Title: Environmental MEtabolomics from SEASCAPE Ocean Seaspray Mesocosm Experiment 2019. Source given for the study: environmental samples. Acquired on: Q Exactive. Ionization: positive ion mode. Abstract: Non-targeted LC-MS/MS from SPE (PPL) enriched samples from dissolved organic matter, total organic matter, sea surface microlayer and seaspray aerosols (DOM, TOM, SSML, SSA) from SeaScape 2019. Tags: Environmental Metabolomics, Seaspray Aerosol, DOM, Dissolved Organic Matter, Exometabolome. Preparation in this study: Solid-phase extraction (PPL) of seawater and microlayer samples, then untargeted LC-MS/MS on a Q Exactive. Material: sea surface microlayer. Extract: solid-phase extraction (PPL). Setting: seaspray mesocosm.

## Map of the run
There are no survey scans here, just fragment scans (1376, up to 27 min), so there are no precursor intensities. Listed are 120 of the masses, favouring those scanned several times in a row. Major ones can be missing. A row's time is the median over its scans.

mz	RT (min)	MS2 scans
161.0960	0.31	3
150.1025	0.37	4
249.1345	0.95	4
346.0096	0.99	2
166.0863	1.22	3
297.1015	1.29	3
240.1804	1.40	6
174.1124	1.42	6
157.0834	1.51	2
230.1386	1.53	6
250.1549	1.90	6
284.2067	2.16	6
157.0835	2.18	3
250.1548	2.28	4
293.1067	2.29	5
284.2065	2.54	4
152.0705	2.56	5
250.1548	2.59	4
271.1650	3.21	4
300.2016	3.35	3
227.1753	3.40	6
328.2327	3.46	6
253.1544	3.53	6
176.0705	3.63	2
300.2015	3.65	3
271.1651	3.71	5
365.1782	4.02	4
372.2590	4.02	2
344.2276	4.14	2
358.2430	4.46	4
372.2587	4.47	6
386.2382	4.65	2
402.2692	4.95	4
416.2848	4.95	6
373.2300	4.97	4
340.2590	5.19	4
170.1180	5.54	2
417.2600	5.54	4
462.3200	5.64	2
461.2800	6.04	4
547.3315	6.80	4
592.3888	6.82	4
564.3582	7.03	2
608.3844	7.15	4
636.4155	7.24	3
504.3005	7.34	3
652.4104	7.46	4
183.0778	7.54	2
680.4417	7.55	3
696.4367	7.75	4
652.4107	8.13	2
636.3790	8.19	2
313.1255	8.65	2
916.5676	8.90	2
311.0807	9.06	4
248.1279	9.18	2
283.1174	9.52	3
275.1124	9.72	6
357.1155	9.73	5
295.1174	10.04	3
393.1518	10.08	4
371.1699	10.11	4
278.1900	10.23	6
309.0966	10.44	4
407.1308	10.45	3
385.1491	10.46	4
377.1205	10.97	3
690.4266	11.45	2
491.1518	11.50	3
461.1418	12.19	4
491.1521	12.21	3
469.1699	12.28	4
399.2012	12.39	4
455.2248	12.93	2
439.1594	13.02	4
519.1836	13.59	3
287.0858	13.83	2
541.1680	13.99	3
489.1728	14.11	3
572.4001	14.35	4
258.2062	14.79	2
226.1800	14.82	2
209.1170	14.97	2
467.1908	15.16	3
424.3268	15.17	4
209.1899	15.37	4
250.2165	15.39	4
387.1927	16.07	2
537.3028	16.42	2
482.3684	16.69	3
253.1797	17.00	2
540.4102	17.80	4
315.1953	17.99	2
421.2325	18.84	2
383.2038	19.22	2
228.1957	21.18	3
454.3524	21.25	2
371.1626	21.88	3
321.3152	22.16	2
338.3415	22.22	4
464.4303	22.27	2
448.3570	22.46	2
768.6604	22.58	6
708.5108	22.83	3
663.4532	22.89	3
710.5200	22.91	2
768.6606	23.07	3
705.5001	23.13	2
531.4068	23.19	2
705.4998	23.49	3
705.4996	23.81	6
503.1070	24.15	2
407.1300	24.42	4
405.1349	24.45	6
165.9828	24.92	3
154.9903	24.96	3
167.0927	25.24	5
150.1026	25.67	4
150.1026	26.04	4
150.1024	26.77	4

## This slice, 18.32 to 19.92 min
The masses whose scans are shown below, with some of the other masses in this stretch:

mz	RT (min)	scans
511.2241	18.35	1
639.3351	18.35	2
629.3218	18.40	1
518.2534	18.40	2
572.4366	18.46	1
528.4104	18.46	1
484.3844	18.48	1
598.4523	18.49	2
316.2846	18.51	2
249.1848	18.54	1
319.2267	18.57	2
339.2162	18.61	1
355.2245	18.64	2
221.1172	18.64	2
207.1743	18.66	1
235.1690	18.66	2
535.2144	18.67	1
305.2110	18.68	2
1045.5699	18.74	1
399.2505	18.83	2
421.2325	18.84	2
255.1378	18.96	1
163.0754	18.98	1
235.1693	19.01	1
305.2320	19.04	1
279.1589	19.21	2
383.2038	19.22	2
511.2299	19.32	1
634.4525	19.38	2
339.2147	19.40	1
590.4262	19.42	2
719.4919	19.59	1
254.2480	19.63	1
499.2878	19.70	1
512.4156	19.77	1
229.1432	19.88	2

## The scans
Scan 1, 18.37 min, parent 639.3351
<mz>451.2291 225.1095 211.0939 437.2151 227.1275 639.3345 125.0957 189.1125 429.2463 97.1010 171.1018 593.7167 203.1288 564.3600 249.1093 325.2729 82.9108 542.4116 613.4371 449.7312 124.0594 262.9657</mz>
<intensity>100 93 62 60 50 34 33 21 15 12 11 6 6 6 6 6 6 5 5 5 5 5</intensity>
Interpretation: C31H52NaO12+; most likely C31H52O12 as [M+Na]+. No structure assigned. Class: Glycerolipids.
Assigned peaks:
  m/z 97.1010 C7H13+
  m/z 125.0957 C8H13O+
  m/z 171.1018 C9H15O3+
  m/z 189.1125 C9H17O4+
  m/z 211.0939 C9H16NaO4+
  m/z 225.1095 C10H18NaO4+
  m/z 227.1275 C12H19O4+
  m/z 249.1093 C12H18NaO4+
  m/z 325.2729 C20H37O3+
  m/z 451.2291 C22H36NaO8+
  m/z 639.3345 precursor

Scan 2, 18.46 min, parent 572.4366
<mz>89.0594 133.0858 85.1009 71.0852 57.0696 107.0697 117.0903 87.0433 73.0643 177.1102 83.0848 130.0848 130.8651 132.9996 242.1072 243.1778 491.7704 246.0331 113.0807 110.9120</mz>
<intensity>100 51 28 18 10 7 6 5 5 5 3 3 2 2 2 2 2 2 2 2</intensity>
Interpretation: Tentatively CCCCCCCCCCOCCOCCOCCOCCOCCOCCOCCOCCOCCO or a related isomer (C28H58O10, [M+NH4]+).
Assigned peaks:
  m/z 57.0696 C4H9+
  m/z 71.0852 C5H11+
  m/z 73.0643 C4H9O+
  m/z 85.1009 C6H13+
  m/z 87.0433 C4H7O2+
  m/z 89.0594 C4H9O2+
  m/z 107.0697 C4H11O3+
  m/z 117.0903 C6H13O2+
  m/z 133.0858 C6H13O3+
Possible structures for C28H58O10 [M+NH4]+ (probability):
  CCCCCCCCCCOCCOCCOCCOCCOCCOCCOCCOCCOCCO (33%)
  CC(C)CCCCCCCOCCOCCOCCOCCOCCOCCOCCOCCOCCO (4%)
  something else (63%)

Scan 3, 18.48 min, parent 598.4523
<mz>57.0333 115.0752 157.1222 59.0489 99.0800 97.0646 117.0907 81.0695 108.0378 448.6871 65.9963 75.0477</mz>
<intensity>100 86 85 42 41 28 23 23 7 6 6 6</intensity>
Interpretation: C30H64NO10+; most likely C30H60O10 as [M+NH4]+. No structure assigned.
Assigned peaks:
  m/z 57.0333 C3H5O+
  m/z 59.0489 C3H7O+
  m/z 81.0695 C6H9+
  m/z 97.0646 C6H9O+
  m/z 99.0800 C6H11O+
  m/z 115.0752 C6H11O2+
  m/z 117.0907 C6H13O2+
  m/z 157.1222 C9H17O2+
Possible structures for C30H60O10 [M+NH4]+ (probability):
  C=CCOCC(C)OCC(C)OCC(C)OCC(C)OCC(C)OCC(C)OCC(C)OCC(C)OCC(C)O (in silico) (18%)
  C=CCOC(C)COC(C)COC(C)COC(C)COC(C)COC(C)COC(C)COC(C)COC(C)CO (in silico) (5%)
  something else (77%)

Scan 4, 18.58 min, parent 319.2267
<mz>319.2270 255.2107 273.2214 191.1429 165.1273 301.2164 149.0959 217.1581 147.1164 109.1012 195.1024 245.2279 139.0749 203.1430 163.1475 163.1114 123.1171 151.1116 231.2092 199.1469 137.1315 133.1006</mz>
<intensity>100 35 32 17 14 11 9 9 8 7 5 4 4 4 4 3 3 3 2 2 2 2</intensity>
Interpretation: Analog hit: 7-hydroxy-1,4a-dimethyl-9-oxo-7-propan-2-yl-2,3,4,4b,5,6,10,10a-octahydrophenanthrene-1-carboxylic acid | CC(C)C1(O)C=C2C(=O)CC3C(C)(C(=O)O)CCCC3(C)C2CC1 | [M+H-H2O]+ | delta +2.0157 | +H2. (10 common, 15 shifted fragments) That gives C20H31O3+. Probably two more hydrogens (a reduced form); the site is not known. The link is tentative.
Assigned peaks:
  m/z 109.1012 C8H13+
  m/z 123.1171 C9H15+
  m/z 133.1006 C10H13+
  m/z 137.1315 C10H17+
  m/z 139.0749 C8H11O2+
  m/z 147.1164 C11H15+
  m/z 149.0959 C10H13O+
  m/z 151.1116 C10H15O+
  m/z 163.1114 C11H15O+
  m/z 163.1475 C12H19+
  m/z 165.1273 C11H17O+
  m/z 191.1429 C13H19O+
  m/z 199.1469 C15H19+
  m/z 203.1430 C14H19O+
  m/z 217.1581 C15H21O+
  m/z 255.2107 C19H27+
  m/z 273.2214 C19H29O+
  m/z 301.2164 C20H29O2+
  m/z 319.2270 precursor

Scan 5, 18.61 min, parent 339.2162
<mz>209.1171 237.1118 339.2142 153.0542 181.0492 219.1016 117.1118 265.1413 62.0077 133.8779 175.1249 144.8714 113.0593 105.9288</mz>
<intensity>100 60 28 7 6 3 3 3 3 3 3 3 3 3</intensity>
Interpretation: C19H31O5+; most likely C19H30O5 as [M+H]+. No structure assigned.
Assigned peaks:
  m/z 153.0542 C8H9O3+
  m/z 181.0492 C9H9O4+
  m/z 209.1171 C12H17O3+
  m/z 237.1118 C13H17O4+
  m/z 339.2142 precursor

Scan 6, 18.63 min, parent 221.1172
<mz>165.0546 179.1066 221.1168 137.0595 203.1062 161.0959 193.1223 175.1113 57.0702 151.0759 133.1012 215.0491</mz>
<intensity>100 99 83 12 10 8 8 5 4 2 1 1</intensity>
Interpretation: Ion formula C13H17O3+; adduct and structure open.
Assigned peaks:
  m/z 137.0595 C8H9O2+
  m/z 161.0959 C11H13O+
  m/z 165.0546 C9H9O3+
  m/z 175.1113 C12H15O+
  m/z 179.1066 C11H15O2+
  m/z 193.1223 C12H17O2+
  m/z 203.1062 C13H15O2+
  m/z 221.1168 precursor

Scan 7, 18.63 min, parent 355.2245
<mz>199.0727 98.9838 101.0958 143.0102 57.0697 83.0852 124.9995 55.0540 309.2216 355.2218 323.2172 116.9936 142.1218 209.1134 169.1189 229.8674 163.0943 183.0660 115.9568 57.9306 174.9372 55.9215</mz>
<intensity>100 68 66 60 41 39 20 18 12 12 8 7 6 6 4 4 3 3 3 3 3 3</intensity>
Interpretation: C16H36O6P+; most likely C16H35O6P as [M+H]+. No structure assigned.
Assigned peaks:
  m/z 55.0540 C4H7+
  m/z 57.0697 C4H9+
  m/z 83.0852 C6H11+
  m/z 98.9838 H4O4P+
  m/z 101.0958 C6H13O+
  m/z 124.9995 C2H6O4P+
  m/z 143.0102 C2H8O5P+
  m/z 199.0727 C6H16O5P+
  m/z 355.2218 precursor
Possible structures for C16H35O6P [M+H]+ (probability):
  CCCCOCCOP(=O)(OCCCC)OCCOCCCC (in silico) (22%)
  something else (78%)

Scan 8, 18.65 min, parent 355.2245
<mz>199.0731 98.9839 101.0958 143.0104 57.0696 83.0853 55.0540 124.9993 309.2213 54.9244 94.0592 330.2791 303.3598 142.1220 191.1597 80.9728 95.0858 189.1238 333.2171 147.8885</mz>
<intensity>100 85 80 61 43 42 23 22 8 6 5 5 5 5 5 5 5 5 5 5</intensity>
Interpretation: C16H36O6P+; most likely C16H35O6P as [M+H]+. No structure assigned.
Assigned peaks:
  m/z 55.0540 C4H7+
  m/z 57.0696 C4H9+
  m/z 80.9728 H2O3P+
  m/z 83.0853 C6H11+
  m/z 95.0858 C7H11+
  m/z 98.9839 H4O4P+
  m/z 101.0958 C6H13O+
  m/z 124.9993 C2H6O4P+
  m/z 143.0104 C2H8O5P+
  m/z 199.0731 C6H16O5P+
Possible structures for C16H35O6P [M+H]+ (probability):
  CCCCOCCOP(=O)(OCCCC)OCCOCCCC (in silico) (22%)
  something else (78%)

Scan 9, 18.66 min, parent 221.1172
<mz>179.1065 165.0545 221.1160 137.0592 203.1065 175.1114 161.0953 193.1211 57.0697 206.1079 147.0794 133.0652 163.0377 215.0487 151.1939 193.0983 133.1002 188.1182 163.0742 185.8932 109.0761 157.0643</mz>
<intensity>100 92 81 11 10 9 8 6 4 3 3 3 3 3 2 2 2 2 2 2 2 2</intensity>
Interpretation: Ion formula C13H17O3+; adduct and structure open.
Assigned peaks:
  m/z 137.0592 C8H9O2+
  m/z 161.0953 C11H13O+
  m/z 165.0545 C9H9O3+
  m/z 175.1114 C12H15O+
  m/z 179.1065 C11H15O2+
  m/z 193.1211 C12H17O2+
  m/z 203.1065 C13H15O2+
  m/z 221.1160 precursor

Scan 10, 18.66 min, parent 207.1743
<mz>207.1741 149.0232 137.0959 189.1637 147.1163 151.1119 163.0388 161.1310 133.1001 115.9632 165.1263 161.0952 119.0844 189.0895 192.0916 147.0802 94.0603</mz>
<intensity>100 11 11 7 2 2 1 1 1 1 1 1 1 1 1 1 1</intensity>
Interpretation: [M+H]+ of C14H22O, probably Cashmeran, CC1C(C)(C)C2=C(C(=O)CCC2)C1(C)C.
Assigned peaks:
  m/z 119.0844 C9H11+
  m/z 133.1001 C10H13+
  m/z 137.0959 C9H13O+
  m/z 147.1163 C11H15+
  m/z 151.1119 C10H15O+
  m/z 165.1263 C11H17O+
  m/z 189.1637 C14H21+
  m/z 207.1741 precursor
Possible structures for C14H22O [M+H]+ (probability):
  Cashmeran, CC1C(C)(C)C2=C(C(=O)CCC2)C1(C)C (72%)
  Mayurone, CC1(C)CCCC2(C)CCC(=O)C3CC312 (4%)
  2,2,6-trimethyl-octahydro-1H-2,4a-methanonapthalen-8-one, CC12CCC3(C1)C(CCCC3(C)C)C2=O (4%)
  something else (20%)

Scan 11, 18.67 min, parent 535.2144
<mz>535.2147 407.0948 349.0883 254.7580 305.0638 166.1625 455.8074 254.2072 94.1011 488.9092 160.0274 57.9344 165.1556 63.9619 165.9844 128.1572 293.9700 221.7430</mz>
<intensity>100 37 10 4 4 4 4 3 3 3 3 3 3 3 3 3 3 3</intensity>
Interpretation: Tentative composition C25H36NaO11+.
Assigned peaks:
  m/z 349.0883 C15H18NaO8+
  m/z 407.0948 C17H20NaO10+
  m/z 535.2147 precursor

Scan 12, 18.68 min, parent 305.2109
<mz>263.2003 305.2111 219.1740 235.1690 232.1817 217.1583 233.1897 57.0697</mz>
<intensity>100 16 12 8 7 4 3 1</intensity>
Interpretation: Ion formula C19H29O3+; adduct and structure open.
Assigned peaks:
  m/z 219.1740 C15H23O+
  m/z 235.1690 C15H23O2+
  m/z 263.2003 C17H27O2+
  m/z 305.2111 precursor
Possible structures for C19H30O4 [M+H-H2O]+ (probability):
  CCOC(=O)CC(O)c1cc(C(C)(C)C)c(O)c(C(C)(C)C)c1 (in silico) (13%)
  something else (87%)

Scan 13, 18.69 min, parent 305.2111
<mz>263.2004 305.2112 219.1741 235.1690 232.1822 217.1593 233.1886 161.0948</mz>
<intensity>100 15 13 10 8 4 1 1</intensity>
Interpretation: Ion formula C19H29O3+; adduct and structure open.
Assigned peaks:
  m/z 219.1741 C15H23O+
  m/z 235.1690 C15H23O2+
  m/z 263.2004 C17H27O2+
  m/z 305.2112 precursor

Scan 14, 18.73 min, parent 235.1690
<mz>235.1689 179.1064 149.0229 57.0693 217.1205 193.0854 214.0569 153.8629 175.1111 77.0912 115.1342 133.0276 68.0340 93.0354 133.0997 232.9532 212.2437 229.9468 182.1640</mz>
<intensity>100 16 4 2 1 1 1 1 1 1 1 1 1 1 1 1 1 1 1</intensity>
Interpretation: C15H23O2+; most likely C15H22O2 as [M+H]+. No structure assigned.
Assigned peaks:
  m/z 57.0693 C4H9+
  m/z 175.1111 C12H15O+
  m/z 179.1064 C11H15O2+
  m/z 235.1689 precursor

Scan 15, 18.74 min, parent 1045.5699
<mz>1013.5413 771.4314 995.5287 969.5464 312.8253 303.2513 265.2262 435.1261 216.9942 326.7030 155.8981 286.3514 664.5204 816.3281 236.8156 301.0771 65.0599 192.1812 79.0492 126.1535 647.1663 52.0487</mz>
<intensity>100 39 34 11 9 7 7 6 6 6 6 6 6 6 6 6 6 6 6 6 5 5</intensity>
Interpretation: Tentative composition C54H86NaO18+.
Assigned peaks:
  m/z 216.9942 C5H6NaO8+
  m/z 303.2513 C17H35O4+
  m/z 1013.5413 C53H82NaO17+

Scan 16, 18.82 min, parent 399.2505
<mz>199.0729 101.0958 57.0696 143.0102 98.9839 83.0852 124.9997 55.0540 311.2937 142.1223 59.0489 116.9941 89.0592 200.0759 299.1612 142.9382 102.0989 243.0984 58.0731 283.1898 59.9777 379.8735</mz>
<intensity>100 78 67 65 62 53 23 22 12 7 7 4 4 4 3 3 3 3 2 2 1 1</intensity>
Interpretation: [M+H]+, C18H39O7P, CCCCOCCOP(=O)(OCCOCCCC)OCCOCCCC, Tri(butoxyethyl)phosphate [level 2].
Assigned peaks:
  m/z 55.0540 C4H7+
  m/z 57.0696 C4H9+
  m/z 59.0489 C3H7O+
  m/z 83.0852 C6H11+
  m/z 89.0592 C4H9O2+
  m/z 98.9839 H4O4P+
  m/z 101.0958 C6H13O+
  m/z 124.9997 C2H6O4P+
  m/z 143.0102 C2H8O5P+
  m/z 199.0729 C6H16O5P+
  m/z 243.0984 C8H20O6P+
  m/z 299.1612 C12H28O6P+

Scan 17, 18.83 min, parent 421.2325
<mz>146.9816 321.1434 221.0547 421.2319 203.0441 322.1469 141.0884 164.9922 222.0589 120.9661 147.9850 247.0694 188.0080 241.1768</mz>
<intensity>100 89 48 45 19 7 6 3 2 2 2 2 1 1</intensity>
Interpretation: Appears at about the same time as scan 16, and the two masses fit one molecule, C18H39O7P, as [M+H]+ there and [M+Na]+ here. The ion is then C18H39NaO7P+.
Assigned peaks:
  m/z 141.0884 C6H14NaO2+
  m/z 146.9816 C2H5NaO4P+
  m/z 203.0441 C6H13NaO4P+
  m/z 221.0547 C6H15NaO5P+
  m/z 321.1434 C12H27NaO6P+
  m/z 421.2319 precursor
Possible structures for C18H39O7P [M+Na]+ (probability):
  Tri(butoxyethyl)phosphate, CCCCOCCOP(=O)(OCCOCCCC)OCCOCCCC (17%)
  something else (83%)

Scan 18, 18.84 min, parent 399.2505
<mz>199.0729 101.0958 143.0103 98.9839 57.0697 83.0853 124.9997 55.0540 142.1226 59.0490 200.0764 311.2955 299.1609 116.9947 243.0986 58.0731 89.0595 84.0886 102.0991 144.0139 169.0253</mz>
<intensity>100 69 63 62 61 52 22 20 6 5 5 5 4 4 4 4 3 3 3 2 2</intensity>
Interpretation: [M+H]+ of Tri(butoxyethyl)phosphate (C18H39O7P); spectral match. O=P(OCCOCCCC)(OCCOCCCC)OCCOCCCC.
Assigned peaks:
  m/z 55.0540 C4H7+
  m/z 57.0697 C4H9+
  m/z 59.0490 C3H7O+
  m/z 83.0853 C6H11+
  m/z 89.0595 C4H9O2+
  m/z 98.9839 H4O4P+
  m/z 101.0958 C6H13O+
  m/z 124.9997 C2H6O4P+
  m/z 143.0103 C2H8O5P+
  m/z 199.0729 C6H16O5P+
  m/z 243.0986 C8H20O6P+
  m/z 299.1609 C12H28O6P+

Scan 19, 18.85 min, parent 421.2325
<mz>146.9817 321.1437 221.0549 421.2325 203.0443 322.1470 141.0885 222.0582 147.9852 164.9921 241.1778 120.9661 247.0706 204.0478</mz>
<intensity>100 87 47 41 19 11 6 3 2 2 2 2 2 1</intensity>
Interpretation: Comes out with scan 16, and together they fit one molecule, C18H39O7P, as [M+H]+ there and [M+Na]+ here. The ion is then C18H39NaO7P+.
Assigned peaks:
  m/z 141.0885 C6H14NaO2+
  m/z 146.9817 C2H5NaO4P+
  m/z 203.0443 C6H13NaO4P+
  m/z 221.0549 C6H15NaO5P+
  m/z 321.1437 C12H27NaO6P+
  m/z 421.2325 precursor
Possible structures for C18H39O7P [M+Na]+ (probability):
  Tri(butoxyethyl)phosphate, CCCCOCCOP(=O)(OCCOCCCC)OCCOCCCC (17%)
  something else (83%)

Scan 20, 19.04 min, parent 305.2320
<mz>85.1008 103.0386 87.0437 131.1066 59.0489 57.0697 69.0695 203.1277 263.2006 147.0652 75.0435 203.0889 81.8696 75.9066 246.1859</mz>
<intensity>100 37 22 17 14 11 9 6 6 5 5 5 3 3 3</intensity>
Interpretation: C16H33O5+; most likely C16H32O5 as [M+H]+. No structure assigned.
Assigned peaks:
  m/z 57.0697 C4H9+
  m/z 59.0489 C3H7O+
  m/z 69.0695 C5H9+
  m/z 75.0435 C3H7O2+
  m/z 85.1008 C6H13+
  m/z 87.0437 C4H7O2+
  m/z 103.0386 C4H7O3+
  m/z 131.1066 C7H15O2+
  m/z 147.0652 C6H11O4+
  m/z 203.1277 C10H19O4+

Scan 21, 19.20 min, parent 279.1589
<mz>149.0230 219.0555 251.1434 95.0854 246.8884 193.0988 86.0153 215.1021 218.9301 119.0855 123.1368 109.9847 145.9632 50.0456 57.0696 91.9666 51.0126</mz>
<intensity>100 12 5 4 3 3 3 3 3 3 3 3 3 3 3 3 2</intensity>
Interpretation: C16H23O4+; most likely C16H22O4 as [M+H]+. No structure assigned. Class: Benzene and substituted derivatives.
Assigned peaks:
  m/z 149.0230 C8H5O3+

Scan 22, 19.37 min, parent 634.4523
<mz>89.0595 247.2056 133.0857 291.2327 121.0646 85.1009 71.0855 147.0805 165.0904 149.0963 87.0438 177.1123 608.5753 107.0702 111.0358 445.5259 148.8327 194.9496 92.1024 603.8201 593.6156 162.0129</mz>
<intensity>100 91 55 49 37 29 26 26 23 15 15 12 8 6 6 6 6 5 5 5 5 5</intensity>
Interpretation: C33H60O10, [M+NH4]+: Nonoxynol-9 or an isomer (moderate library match). O(CCO)CCOCCOCCOCCOCCOCCOCCOCCOc1ccc(CCCCCCCCC)cc1.
Assigned peaks:
  m/z 71.0855 C5H11+
  m/z 85.1009 C6H13+
  m/z 87.0438 C4H7O2+
  m/z 89.0595 C4H9O2+
  m/z 107.0702 C4H11O3+
  m/z 121.0646 C8H9O+
  m/z 133.0857 C6H13O3+
  m/z 147.0805 C10H11O+
  m/z 149.0963 C10H13O+
  m/z 165.0904 C10H13O2+
  m/z 177.1123 C8H17O4+
  m/z 247.2056 C17H27O+

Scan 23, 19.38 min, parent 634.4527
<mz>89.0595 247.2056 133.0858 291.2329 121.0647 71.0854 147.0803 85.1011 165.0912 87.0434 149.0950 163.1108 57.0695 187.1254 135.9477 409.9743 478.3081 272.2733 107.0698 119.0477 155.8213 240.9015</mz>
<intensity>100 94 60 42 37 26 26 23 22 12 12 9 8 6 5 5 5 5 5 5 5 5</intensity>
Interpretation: [M+NH4]+ of C33H60O10. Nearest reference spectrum Nonoxynol-9, O(CCOCCOCCOCCO)CCOCCOCCOCCOCCOc1ccc(CCCCCCCCC)cc1; the fit is partial, so an isomer is as likely.
Assigned peaks:
  m/z 57.0695 C4H9+
  m/z 71.0854 C5H11+
  m/z 85.1011 C6H13+
  m/z 87.0434 C4H7O2+
  m/z 89.0595 C4H9O2+
  m/z 107.0698 C4H11O3+
  m/z 121.0647 C8H9O+
  m/z 133.0858 C6H13O3+
  m/z 147.0803 C10H11O+
  m/z 149.0950 C10H13O+
  m/z 163.1108 C11H15O+
  m/z 165.0912 C10H13O2+
  m/z 247.2056 C17H27O+

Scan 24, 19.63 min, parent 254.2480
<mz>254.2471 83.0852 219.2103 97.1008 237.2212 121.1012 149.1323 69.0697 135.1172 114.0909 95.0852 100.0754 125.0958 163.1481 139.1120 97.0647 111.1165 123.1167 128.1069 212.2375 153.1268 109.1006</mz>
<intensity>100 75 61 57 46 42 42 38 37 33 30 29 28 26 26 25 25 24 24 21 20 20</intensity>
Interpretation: C16H32NO+; most likely C16H31NO as [M+H]+. No structure assigned.
Assigned peaks:
  m/z 69.0697 C5H9+
  m/z 83.0852 C6H11+
  m/z 95.0852 C7H11+
  m/z 97.0647 C6H9O+
  m/z 97.1008 C7H13+
  m/z 100.0754 C5H10NO+
  m/z 109.1006 C8H13+
  m/z 111.1165 C8H15+
  m/z 114.0909 C6H12NO+
  m/z 121.1012 C9H13+
  m/z 123.1167 C9H15+
  m/z 125.0958 C8H13O+
  m/z 128.1069 C7H14NO+
  m/z 135.1172 C10H15+
  m/z 139.1120 C9H15O+
  m/z 153.1268 C10H17O+
  m/z 212.2375 C14H30N+
  m/z 219.2103 C16H27+
  m/z 237.2212 C16H29O+
  m/z 254.2471 precursor

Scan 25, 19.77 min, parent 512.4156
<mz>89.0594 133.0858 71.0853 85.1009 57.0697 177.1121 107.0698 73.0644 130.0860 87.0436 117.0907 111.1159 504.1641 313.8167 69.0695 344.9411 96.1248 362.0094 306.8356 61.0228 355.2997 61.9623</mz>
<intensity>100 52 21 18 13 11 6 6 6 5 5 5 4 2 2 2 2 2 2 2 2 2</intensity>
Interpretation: C26H58NO8+; most likely C26H54O8 as [M+NH4]+. No structure assigned.
Assigned peaks:
  m/z 57.0697 C4H9+
  m/z 71.0853 C5H11+
  m/z 73.0644 C4H9O+
  m/z 85.1009 C6H13+
  m/z 87.0436 C4H7O2+
  m/z 89.0594 C4H9O2+
  m/z 107.0698 C4H11O3+
  m/z 111.1159 C8H15+
  m/z 117.0907 C6H13O2+
  m/z 133.0858 C6H13O3+
  m/z 177.1121 C8H17O4+
Possible structures for C26H54O8 [M+NH4]+ (probability):
  Dodecylheptaglycol, CCCCCCCCCCCCOCCOCCOCCOCCOCCOCCOCCO (53%)
  something else (47%)

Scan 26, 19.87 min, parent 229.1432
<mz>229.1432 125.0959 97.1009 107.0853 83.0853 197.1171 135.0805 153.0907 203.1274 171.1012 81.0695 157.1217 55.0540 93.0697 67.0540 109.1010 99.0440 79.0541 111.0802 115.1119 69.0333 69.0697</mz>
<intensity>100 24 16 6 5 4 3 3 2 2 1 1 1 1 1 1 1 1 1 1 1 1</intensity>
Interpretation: Ion formula C12H21O4+; adduct and structure open.
Assigned peaks:
  m/z 55.0540 C4H7+
  m/z 67.0540 C5H7+
  m/z 79.0541 C6H7+
  m/z 81.0695 C6H9+
  m/z 83.0853 C6H11+
  m/z 93.0697 C7H9+
  m/z 97.1009 C7H13+
  m/z 99.0440 C5H7O2+
  m/z 107.0853 C8H11+
  m/z 109.1010 C8H13+
  m/z 125.0959 C8H13O+
  m/z 135.0805 C9H11O+
  m/z 153.0907 C9H13O2+
  m/z 157.1217 C9H17O2+
  m/z 171.1012 C9H15O3+
  m/z 197.1171 C11H17O3+
  m/z 203.1274 C10H19O4+
  m/z 229.1432 precursor

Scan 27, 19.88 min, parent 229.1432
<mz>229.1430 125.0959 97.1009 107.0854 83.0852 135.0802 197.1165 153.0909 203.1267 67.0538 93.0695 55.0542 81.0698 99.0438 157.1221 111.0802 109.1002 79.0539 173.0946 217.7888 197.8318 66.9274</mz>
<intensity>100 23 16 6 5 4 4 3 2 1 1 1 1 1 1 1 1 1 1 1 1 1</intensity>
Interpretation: Ion formula C12H21O4+; adduct and structure open.
Assigned peaks:
  m/z 55.0542 C4H7+
  m/z 67.0538 C5H7+
  m/z 81.0698 C6H9+
  m/z 83.0852 C6H11+
  m/z 93.0695 C7H9+
  m/z 97.1009 C7H13+
  m/z 99.0438 C5H7O2+
  m/z 107.0854 C8H11+
  m/z 125.0959 C8H13O+
  m/z 135.0802 C9H11O+
  m/z 153.0909 C9H13O2+
  m/z 157.1221 C9H17O2+
  m/z 197.1165 C11H17O3+
  m/z 203.1267 C10H19O4+
  m/z 229.1430 precursor

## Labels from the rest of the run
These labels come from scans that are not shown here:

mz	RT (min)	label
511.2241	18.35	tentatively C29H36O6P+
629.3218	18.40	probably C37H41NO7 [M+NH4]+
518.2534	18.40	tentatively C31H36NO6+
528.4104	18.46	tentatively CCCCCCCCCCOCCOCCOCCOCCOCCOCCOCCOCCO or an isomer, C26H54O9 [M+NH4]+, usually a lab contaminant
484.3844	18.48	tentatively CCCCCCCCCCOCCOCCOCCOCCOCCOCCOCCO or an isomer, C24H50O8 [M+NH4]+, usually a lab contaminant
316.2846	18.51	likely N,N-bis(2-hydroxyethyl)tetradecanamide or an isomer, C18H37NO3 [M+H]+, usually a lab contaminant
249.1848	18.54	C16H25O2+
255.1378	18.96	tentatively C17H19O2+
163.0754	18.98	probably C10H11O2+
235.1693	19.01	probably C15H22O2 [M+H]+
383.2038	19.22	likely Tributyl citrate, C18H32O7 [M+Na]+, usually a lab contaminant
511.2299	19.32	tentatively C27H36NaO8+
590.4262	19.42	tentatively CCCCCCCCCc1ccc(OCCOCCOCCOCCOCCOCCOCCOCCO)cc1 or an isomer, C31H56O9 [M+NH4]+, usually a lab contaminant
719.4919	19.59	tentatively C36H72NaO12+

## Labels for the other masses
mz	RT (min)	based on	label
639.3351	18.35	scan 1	probably C31H52O12 [M+Na]+
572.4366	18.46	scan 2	tentatively CCCCCCCCCCOCCOCCOCCOCCOCCOCCOCCOCCOCCO or an isomer, C28H58O10 [M+NH4]+, usually a lab contaminant
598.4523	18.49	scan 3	probably C30H60O10 [M+NH4]+
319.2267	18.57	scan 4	C20H31O3+
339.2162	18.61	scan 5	probably C19H30O5 [M+H]+
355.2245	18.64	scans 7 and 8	probably C16H35O6P [M+H]+
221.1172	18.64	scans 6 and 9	C13H17O3+
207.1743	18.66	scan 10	likely Cashmeran, C14H22O [M+H]+
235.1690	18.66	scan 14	probably C15H22O2 [M+H]+
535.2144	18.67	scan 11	tentatively C25H36NaO11+
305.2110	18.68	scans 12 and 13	C19H29O3+
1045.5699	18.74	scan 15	tentatively C54H86NaO18+
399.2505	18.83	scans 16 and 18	putatively Tri(butoxyethyl)phosphate, C18H39O7P [M+H]+, usually a lab contaminant
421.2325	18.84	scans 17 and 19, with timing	probably [M+Na]+ of the molecule that gives 399.2505 (putatively Tri(butoxyethyl)phosphate), usually a lab contaminant
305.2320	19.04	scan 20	probably C16H32O5 [M+H]+
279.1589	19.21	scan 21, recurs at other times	probably C16H22O4 [M+H]+ (perhaps background, or a peak's tail)
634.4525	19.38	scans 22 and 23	tentatively Nonoxynol-9 or an isomer, C33H60O10 [M+NH4]+, usually a lab contaminant
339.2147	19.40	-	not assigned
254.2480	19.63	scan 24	probably C16H31NO [M+H]+
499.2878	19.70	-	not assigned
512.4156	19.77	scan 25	probably C26H54O8 [M+NH4]+
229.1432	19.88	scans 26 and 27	C12H21O4+

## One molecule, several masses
- At 18.83 min, 2 masses probably come from one molecule, putatively Tri(butoxyethyl)phosphate (C18H39O7P), usually a lab contaminant: 399.2505 [M+H]+ and 421.2325 [M+Na]+.